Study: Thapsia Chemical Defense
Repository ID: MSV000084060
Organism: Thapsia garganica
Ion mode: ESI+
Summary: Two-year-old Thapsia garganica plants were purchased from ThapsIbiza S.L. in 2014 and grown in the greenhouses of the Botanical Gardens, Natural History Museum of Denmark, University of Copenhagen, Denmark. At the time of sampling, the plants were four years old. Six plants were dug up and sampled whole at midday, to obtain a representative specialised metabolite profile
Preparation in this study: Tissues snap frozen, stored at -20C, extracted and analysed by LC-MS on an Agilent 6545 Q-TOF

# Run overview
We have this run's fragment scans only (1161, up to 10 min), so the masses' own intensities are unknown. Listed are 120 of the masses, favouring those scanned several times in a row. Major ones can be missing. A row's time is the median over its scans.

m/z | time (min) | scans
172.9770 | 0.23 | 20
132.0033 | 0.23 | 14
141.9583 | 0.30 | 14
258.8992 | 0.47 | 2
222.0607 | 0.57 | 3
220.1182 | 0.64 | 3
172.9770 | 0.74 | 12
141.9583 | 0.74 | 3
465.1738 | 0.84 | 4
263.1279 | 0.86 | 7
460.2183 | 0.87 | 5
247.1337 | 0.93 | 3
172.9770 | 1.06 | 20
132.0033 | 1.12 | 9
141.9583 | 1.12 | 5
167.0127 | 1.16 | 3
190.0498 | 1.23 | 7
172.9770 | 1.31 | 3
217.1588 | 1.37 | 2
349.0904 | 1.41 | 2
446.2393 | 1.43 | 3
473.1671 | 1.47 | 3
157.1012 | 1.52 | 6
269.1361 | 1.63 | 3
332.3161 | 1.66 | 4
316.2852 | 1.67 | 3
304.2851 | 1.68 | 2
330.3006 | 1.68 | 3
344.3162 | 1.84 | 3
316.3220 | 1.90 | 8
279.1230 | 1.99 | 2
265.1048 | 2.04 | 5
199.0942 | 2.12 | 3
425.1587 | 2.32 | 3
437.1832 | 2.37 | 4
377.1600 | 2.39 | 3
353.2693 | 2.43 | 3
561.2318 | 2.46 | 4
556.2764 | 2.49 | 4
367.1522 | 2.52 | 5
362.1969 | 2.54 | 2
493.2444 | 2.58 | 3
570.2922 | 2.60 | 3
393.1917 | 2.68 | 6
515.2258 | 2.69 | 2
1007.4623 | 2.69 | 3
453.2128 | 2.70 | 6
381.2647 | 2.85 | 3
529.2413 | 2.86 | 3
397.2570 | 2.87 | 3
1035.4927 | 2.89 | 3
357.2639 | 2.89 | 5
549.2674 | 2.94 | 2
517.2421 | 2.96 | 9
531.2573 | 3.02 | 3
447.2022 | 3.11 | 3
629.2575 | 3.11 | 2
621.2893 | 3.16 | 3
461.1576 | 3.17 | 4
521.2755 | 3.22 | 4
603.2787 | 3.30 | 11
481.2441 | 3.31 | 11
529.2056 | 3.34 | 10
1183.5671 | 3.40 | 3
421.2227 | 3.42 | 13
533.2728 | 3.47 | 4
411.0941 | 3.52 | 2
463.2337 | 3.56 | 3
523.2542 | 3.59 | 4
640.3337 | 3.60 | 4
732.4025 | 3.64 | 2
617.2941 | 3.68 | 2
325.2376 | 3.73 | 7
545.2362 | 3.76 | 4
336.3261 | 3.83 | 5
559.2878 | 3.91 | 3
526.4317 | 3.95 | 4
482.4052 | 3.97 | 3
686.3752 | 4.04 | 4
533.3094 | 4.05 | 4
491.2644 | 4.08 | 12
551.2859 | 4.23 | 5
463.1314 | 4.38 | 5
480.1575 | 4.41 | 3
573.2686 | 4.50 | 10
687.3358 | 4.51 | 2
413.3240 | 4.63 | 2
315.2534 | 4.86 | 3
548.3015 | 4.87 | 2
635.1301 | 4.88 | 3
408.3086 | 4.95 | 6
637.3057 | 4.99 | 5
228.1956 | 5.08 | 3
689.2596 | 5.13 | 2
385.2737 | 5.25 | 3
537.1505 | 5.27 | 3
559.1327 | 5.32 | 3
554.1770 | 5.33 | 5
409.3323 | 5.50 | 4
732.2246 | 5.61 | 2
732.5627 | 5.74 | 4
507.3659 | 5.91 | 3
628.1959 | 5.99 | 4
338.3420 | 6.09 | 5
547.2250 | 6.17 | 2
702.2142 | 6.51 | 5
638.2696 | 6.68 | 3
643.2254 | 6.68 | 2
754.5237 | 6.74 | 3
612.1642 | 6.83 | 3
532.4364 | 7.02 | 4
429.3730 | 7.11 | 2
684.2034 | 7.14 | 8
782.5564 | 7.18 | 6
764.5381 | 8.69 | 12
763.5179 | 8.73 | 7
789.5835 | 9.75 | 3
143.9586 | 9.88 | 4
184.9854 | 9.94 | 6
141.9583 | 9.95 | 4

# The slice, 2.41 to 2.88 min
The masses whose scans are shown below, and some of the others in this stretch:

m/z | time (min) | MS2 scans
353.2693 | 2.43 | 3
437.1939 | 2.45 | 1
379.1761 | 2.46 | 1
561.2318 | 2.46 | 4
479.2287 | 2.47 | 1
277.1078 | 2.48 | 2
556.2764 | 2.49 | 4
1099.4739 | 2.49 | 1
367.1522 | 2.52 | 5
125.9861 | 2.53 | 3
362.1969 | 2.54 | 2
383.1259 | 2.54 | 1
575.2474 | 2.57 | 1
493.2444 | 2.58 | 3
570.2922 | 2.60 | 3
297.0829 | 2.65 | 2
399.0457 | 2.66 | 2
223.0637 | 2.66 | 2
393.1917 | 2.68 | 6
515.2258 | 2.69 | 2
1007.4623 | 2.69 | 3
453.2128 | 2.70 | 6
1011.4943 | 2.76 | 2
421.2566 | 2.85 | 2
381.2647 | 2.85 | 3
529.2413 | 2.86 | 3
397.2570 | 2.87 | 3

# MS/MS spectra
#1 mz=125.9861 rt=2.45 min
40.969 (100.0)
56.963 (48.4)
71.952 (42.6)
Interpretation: Reads as inorganic or metal-containing ion. A better scan would help confirm this.

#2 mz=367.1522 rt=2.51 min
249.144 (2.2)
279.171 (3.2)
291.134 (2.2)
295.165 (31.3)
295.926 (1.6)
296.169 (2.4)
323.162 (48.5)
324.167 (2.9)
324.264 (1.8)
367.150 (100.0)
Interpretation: Tentative composition C20H24NaO5+.
Peaks: 367.150 C20H24NaO5+ precursor; 323.162 C19H24NaO3+ (CO2 lost); 295.165 C18H24NaO2+ (C2O3 lost); 291.134 C18H20NaO2+ (C2H4O3 lost); 279.171 C18H24NaO+ (C2O4 lost)

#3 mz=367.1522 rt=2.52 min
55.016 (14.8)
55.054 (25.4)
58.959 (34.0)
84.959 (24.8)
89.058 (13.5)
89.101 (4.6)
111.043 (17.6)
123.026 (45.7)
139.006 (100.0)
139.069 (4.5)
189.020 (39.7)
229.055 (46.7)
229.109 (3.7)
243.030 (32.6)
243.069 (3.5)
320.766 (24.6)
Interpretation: Tentative composition C20H24NaO5+. A better scan would help confirm this. Much of the strong signal is not assigned to this ion.

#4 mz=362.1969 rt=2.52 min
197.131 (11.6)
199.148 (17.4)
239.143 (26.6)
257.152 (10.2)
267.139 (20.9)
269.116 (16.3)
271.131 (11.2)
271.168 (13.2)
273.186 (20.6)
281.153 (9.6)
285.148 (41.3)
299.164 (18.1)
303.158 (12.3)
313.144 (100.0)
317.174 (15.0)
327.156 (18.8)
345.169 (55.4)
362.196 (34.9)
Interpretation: Probably not a sample metabolite as such: calcium adduct ion, CaC16H34O6+.

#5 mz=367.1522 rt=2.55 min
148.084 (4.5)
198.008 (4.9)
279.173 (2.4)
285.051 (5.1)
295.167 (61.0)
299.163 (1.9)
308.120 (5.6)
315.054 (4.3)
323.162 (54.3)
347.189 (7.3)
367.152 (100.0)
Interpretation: Tentative composition C20H24NaO5+.
Peaks: 367.152 C20H24NaO5+ precursor; 323.162 C19H24NaO3+ (CO2 lost)

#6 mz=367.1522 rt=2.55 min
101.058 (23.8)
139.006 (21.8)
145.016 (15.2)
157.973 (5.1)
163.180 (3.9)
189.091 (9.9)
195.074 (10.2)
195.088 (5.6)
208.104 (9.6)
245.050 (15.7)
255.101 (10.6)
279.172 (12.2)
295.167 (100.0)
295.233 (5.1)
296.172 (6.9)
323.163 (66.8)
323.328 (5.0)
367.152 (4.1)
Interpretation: Tentative composition C20H24NaO5+. A better scan would help confirm this.
Peaks: 367.152 C20H24NaO5+ precursor; 323.163 C19H24NaO3+ (CO2 lost); 255.101 C16H15O3+; 189.091 C12H13O2+

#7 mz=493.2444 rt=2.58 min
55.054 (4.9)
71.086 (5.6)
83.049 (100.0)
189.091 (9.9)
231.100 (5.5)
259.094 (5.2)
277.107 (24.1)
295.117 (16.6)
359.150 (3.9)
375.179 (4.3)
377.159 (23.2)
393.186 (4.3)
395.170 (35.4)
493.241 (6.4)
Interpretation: Ion C26H37O9+, likely [M+H]+ of C26H36O9; structure open. A better scan would help confirm this.
Peaks: 493.241 C26H37O9+ precursor; 395.170 C20H27O8+ (C6H10O lost); 377.159 C20H25O7+; 375.179 C21H27O6+; 295.117 C15H19O6+; 277.107 C15H17O5+; 231.100 C14H15O3+; 189.091 C12H13O2+; 83.049 C5H7O+; 71.086 C5H11+; 55.054 C4H7+

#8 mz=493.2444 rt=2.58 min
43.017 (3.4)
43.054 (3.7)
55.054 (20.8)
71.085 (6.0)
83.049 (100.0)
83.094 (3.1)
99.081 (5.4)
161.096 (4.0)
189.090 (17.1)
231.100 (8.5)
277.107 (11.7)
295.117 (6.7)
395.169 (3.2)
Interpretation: Ion C26H37O9+, likely [M+H]+ of C26H36O9; structure open. A better scan would help confirm this.
Peaks: 295.117 C15H19O6+; 277.107 C15H17O5+; 231.100 C14H15O3+; 189.090 C12H13O2+; 161.096 C11H13O+; 99.081 C6H11O+; 83.049 C5H7O+; 71.085 C5H11+; 55.054 C4H7+

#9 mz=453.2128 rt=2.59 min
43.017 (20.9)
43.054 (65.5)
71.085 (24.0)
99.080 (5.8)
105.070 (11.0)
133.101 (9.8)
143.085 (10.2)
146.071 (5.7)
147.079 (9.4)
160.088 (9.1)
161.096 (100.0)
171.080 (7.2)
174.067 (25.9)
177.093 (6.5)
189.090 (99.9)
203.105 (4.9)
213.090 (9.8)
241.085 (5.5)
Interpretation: Ion C23H33O9+, likely [M+H]+ of C23H32O9; structure open.
Peaks: 241.085 C15H13O3+; 213.090 C14H13O2+; 203.105 C13H15O2+; 189.090 C12H13O2+; 174.067 C11H10O2+•; 171.080 C12H11O+; 161.096 C11H13O+; 147.079 C10H11O+; 143.085 C11H11+; 133.101 C10H13+; 105.070 C8H9+; 99.080 C6H11O+; 71.085 C5H11+; 43.054 C3H7+; 43.017 C2H3O+

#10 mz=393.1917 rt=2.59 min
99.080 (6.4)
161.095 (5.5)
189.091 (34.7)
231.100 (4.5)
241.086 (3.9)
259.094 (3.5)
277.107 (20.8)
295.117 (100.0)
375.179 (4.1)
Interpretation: Ion C21H29O7+, likely [M+H]+ of C21H28O7; structure open. A better scan would help confirm this.
Peaks: 375.179 C21H27O6+ (H2O lost); 295.117 C15H19O6+ (C6H10O lost); 277.107 C15H17O5+; 231.100 C14H15O3+; 189.091 C12H13O2+; 161.095 C11H13O+; 99.080 C6H11O+

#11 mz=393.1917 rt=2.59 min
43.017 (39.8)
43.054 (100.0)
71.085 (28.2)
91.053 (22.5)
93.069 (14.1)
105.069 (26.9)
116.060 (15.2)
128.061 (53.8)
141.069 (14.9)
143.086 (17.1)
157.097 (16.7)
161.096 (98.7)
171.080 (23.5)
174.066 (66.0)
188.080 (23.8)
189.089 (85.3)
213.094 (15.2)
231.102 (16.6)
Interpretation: Tentative composition C21H29O7+.
Peaks: 231.102 C14H15O3+; 189.089 C12H13O2+; 174.066 C11H10O2+•; 171.080 C12H11O+; 161.096 C11H13O+; 143.086 C11H11+; 141.069 C11H9+; 128.061 C10H8+•; 105.069 C8H9+; 93.069 C7H9+; 71.085 C5H11+; 43.054 C3H7+; 43.017 C2H3O+

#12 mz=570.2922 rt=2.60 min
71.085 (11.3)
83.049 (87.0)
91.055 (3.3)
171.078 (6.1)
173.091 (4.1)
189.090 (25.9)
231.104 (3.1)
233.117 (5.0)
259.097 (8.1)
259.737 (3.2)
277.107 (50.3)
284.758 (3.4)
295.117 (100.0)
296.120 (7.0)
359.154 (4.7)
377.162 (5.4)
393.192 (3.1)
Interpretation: Ion C28H44NO11+, likely [M+NH4]+ of C28H40O11; structure open. A better scan would help confirm this.
Candidates for C28H40O11 [M+NH4]+, with the chance of each: CC=C(C)C(=O)OC1C(C)=C2C(C1OC(=O)CCCCC)C(C)(OC(C)=O)CC(O)C1(O)C2OC(=O)C1(C)O, p=0.17; something else, p=0.83
Peaks: 359.154 C13H27O11+; 295.117 C15H19O6+; 277.107 C15H17O5+; 259.097 C15H15O4+; 233.117 C14H17O3+; 189.090 C12H13O2+; 83.049 C5H7O+; 71.085 C5H11+

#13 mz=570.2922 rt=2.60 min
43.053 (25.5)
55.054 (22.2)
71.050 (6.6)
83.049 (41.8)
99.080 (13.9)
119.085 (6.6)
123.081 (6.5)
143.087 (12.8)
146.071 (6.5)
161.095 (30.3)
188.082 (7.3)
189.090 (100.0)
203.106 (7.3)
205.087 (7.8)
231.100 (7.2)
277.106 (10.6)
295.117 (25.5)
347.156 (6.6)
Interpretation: Ion C28H44NO11+, likely [M+NH4]+ of C28H40O11; structure open. A better scan would help confirm this.
Candidates for C28H40O11 [M+NH4]+, with the chance of each: CC=C(C)C(=O)OC1C(C)=C2C(C1OC(=O)CCCCC)C(C)(OC(C)=O)CC(O)C1(O)C2OC(=O)C1(C)O, p=0.15; something else, p=0.85
Peaks: 347.156 C12H27O11+; 295.117 C15H19O6+; 277.106 C15H17O5+; 231.100 C14H15O3+; 205.087 C12H13O3+; 203.106 C13H15O2+; 189.090 C12H13O2+; 161.095 C11H13O+; 119.085 C9H11+; 99.080 C6H11O+; 83.049 C5H7O+; 71.050 C4H7O+; 55.054 C4H7+; 43.053 C3H7+

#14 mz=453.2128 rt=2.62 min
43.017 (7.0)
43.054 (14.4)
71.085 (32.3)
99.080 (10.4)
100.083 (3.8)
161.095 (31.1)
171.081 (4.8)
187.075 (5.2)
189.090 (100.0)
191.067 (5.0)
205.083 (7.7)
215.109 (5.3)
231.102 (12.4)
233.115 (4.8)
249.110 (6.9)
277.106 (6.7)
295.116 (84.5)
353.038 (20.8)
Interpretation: Ion C23H33O9+, likely [M+H]+ of C23H32O9; structure open. A better scan would help confirm this.
Peaks: 295.116 C15H19O6+; 277.106 C15H17O5+; 249.110 C14H17O4+; 231.102 C14H15O3+; 189.090 C12H13O2+; 187.075 C12H11O2+; 171.081 C12H11O+; 161.095 C11H13O+; 99.080 C6H11O+; 71.085 C5H11+; 43.054 C3H7+; 43.017 C2H3O+

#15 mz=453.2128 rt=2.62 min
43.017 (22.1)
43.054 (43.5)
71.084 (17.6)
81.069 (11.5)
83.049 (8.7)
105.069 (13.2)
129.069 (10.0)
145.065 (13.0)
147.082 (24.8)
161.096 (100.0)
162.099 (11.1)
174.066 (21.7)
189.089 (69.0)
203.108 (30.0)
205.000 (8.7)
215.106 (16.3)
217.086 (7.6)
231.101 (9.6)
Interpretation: Ion C23H33O9+, likely [M+H]+ of C23H32O9; structure open. A better scan would help confirm this.
Peaks: 231.101 C14H15O3+; 217.086 C13H13O3+; 215.106 C14H15O2+; 203.108 C13H15O2+; 189.089 C12H13O2+; 174.066 C11H10O2+•; 161.096 C11H13O+; 145.065 C10H9O+; 129.069 C10H9+; 105.069 C8H9+; 83.049 C5H7O+; 81.069 C6H9+; 71.084 C5H11+; 43.054 C3H7+; 43.017 C2H3O+

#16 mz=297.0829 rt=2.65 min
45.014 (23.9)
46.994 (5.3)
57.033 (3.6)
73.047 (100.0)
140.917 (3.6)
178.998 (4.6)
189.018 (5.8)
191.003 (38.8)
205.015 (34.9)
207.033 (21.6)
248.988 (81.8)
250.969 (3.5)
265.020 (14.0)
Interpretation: Reads as siloxane background ion.

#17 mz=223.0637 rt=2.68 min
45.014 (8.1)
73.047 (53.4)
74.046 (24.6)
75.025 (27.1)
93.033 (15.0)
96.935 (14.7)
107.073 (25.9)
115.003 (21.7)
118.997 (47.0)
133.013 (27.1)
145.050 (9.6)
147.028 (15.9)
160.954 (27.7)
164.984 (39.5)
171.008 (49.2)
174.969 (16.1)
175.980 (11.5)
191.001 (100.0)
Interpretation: Tentative composition C9H19S3+. Much of the strong signal is not assigned to this ion.

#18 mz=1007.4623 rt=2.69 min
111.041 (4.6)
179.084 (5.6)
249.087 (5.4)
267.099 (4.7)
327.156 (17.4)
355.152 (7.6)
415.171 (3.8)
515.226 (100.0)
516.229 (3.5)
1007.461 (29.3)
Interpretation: Tentative composition C52H72NaO18+.
Peaks: 1007.461 C52H72NaO18+ precursor; 249.087 C15H14NaO2+; 111.041 C4H8NaO2+

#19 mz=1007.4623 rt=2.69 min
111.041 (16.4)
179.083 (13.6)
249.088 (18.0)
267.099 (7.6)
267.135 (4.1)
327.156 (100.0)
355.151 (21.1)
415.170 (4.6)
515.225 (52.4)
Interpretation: Tentative composition C52H72NaO18+.
Peaks: 327.156 C18H24NaO4+; 267.135 C16H20NaO2+; 249.088 C15H14NaO2+; 111.041 C4H8NaO2+

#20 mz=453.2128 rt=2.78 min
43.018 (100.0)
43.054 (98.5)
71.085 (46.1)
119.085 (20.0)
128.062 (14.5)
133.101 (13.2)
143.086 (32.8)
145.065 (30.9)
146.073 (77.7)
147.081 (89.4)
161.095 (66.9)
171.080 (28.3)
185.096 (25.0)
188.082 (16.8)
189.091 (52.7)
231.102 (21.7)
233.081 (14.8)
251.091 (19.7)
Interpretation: Ion C23H33O9+, likely [M+H]+ of C23H32O9; structure open.
Peaks: 251.091 C13H15O5+; 233.081 C13H13O4+; 231.102 C14H15O3+; 189.091 C12H13O2+; 188.082 C12H12O2+•; 185.096 C13H13O+; 171.080 C12H11O+; 161.095 C11H13O+; 147.081 C10H11O+; 146.073 C10H10O+•; 145.065 C10H9O+; 143.086 C11H11+; 133.101 C10H13+; 128.062 C10H8+•; 119.085 C9H11+; 71.085 C5H11+; 43.054 C3H7+; 43.018 C2H3O+

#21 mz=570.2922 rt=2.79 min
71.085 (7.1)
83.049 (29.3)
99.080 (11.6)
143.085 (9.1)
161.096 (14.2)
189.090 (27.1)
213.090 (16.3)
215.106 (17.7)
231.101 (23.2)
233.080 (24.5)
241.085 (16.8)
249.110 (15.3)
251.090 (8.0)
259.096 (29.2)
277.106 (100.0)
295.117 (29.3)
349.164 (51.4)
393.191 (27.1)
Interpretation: Ion C28H44NO11+, likely [M+NH4]+ of C28H40O11; structure open.
Candidates for C28H40O11 [M+NH4]+, with the chance of each: CC=C(C)C(=O)OC1C(C)=C2C(C1OC(=O)CCCCC)C(C)(OC(C)=O)CC(O)C1(O)C2OC(=O)C1(C)O, p=0.18; something else, p=0.82
Peaks: 393.191 C21H29O7+; 349.164 C19H25O6+; 295.117 C15H19O6+; 277.106 C15H17O5+; 259.096 C15H15O4+; 251.090 C13H15O5+; 249.110 C14H17O4+; 241.085 C15H13O3+; 233.080 C13H13O4+; 231.101 C14H15O3+; 215.106 C14H15O2+; 213.090 C14H13O2+; 189.090 C12H13O2+; 161.096 C11H13O+; 143.085 C11H11+; 99.080 C6H11O+; 83.049 C5H7O+; 71.085 C5H11+

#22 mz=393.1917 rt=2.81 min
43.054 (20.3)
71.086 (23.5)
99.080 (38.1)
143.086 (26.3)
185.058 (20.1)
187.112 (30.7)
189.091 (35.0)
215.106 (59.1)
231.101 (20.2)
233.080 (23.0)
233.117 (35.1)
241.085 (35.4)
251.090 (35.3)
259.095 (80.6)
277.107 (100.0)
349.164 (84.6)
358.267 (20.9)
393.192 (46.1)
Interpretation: Ion C21H29O7+, likely [M+H]+ of C21H28O7; structure open.
Peaks: 393.192 C21H29O7+ precursor; 349.164 C19H25O6+ (C2H4O lost); 277.107 C15H17O5+; 259.095 C15H15O4+; 251.090 C13H15O5+; 233.117 C14H17O3+; 233.080 C13H13O4+; 231.101 C14H15O3+; 215.106 C14H15O2+; 189.091 C12H13O2+; 187.112 C13H15O+; 185.058 C12H9O2+; 143.086 C11H11+; 99.080 C6H11O+; 71.086 C5H11+; 43.054 C3H7+

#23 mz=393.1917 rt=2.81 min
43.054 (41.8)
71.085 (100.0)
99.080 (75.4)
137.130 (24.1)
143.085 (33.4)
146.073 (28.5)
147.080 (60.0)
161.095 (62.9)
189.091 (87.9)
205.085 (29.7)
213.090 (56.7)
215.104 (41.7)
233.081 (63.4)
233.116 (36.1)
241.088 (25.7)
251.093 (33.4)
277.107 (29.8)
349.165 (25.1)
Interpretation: Ion C21H29O7+, likely [M+H]+ of C21H28O7; structure open.
Peaks: 349.165 C19H25O6+ (C2H4O lost); 277.107 C15H17O5+; 233.116 C14H17O3+; 233.081 C13H13O4+; 213.090 C14H13O2+; 205.085 C12H13O3+; 189.091 C12H13O2+; 161.095 C11H13O+; 147.080 C10H11O+; 146.073 C10H10O+•; 143.085 C11H11+; 99.080 C6H11O+; 71.085 C5H11+; 43.054 C3H7+

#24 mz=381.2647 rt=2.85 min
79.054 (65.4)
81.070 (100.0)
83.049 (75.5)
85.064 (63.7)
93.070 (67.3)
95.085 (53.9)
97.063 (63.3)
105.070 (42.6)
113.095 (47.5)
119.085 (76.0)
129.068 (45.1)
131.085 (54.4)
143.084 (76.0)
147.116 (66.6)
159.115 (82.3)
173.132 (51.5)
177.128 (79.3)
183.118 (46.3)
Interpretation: Tentative composition C22H37O5+.
Peaks: 183.118 C14H15+; 177.128 C12H17O+; 173.132 C13H17+; 159.115 C12H15+; 147.116 C11H15+; 131.085 C10H11+; 119.085 C9H11+; 113.095 C7H13O+; 105.070 C8H9+; 97.063 C6H9O+; 95.085 C7H11+; 93.070 C7H9+; 85.064 C5H9O+; 83.049 C5H7O+; 81.070 C6H9+; 79.054 C6H7+

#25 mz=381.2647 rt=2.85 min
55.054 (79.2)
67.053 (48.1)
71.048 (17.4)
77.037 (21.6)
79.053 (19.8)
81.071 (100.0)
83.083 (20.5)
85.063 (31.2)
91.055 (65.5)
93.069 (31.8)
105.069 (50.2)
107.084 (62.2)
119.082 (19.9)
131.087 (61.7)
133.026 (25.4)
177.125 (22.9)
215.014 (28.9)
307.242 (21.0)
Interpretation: Composition C22H37O5+; not identified further.
Candidates for C22H36O5 [M+H]+, with the chance of each: Limaprost, CCCCC(C)CC(O)C=CC1C(O)CC(=O)C1CCCCC=CC(=O)O, p=0.22; something else, p=0.78
Peaks: 107.084 C8H11+; 105.069 C8H9+; 93.069 C7H9+; 91.055 C7H7+; 81.071 C6H9+; 79.053 C6H7+; 77.037 C6H5+; 71.048 C4H7O+; 67.053 C5H7+; 55.054 C4H7+

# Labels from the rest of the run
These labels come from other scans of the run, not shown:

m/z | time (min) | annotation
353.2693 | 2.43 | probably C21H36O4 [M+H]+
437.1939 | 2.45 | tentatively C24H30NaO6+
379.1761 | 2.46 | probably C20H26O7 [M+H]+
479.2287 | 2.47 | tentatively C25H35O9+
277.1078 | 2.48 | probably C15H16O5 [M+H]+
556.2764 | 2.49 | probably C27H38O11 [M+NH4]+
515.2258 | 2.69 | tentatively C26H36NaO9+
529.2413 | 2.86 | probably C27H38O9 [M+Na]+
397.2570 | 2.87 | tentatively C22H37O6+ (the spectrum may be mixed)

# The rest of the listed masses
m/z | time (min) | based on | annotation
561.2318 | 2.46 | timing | probably [M+Na]+ of the molecule that gives 556.2764 (C27H38O11)
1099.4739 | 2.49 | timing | probably [2M+Na]+ of the molecule that gives 556.2764 (C27H38O11)
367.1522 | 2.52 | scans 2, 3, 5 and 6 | tentatively C20H24NaO5+
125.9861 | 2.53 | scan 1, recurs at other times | probably an inorganic or metal-containing ion (perhaps background, or a peak's tail)
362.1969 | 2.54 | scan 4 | probably a calcium adduct ion
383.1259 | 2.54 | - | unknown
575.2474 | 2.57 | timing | probably [M+Na]+ of the molecule that gives 570.2922 (C28H40O11)
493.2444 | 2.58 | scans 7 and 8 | probably C26H36O9 [M+H]+
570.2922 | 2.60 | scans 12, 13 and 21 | probably C28H40O11 [M+NH4]+
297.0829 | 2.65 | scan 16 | probably a siloxane background ion
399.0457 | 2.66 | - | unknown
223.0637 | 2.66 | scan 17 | tentatively C9H19S3+ (the spectrum may be mixed)
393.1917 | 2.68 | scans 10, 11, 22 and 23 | probably C21H28O7 [M+H]+
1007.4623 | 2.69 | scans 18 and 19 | tentatively C52H72NaO18+
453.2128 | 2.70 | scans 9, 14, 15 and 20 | probably C23H32O9 [M+H]+
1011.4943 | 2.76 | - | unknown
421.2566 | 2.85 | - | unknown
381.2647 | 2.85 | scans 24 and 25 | tentatively C22H37O5+

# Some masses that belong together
- At 2.49 min, 3 masses probably come from one molecule, C27H38O11: 556.2764 [M+NH4]+, 561.2318 [M+Na]+ and 1099.4739 [2M+Na]+.
- At 2.60 min, 2 masses probably come from one molecule, C28H40O11: 570.2922 [M+NH4]+ and 575.2474 [M+Na]+.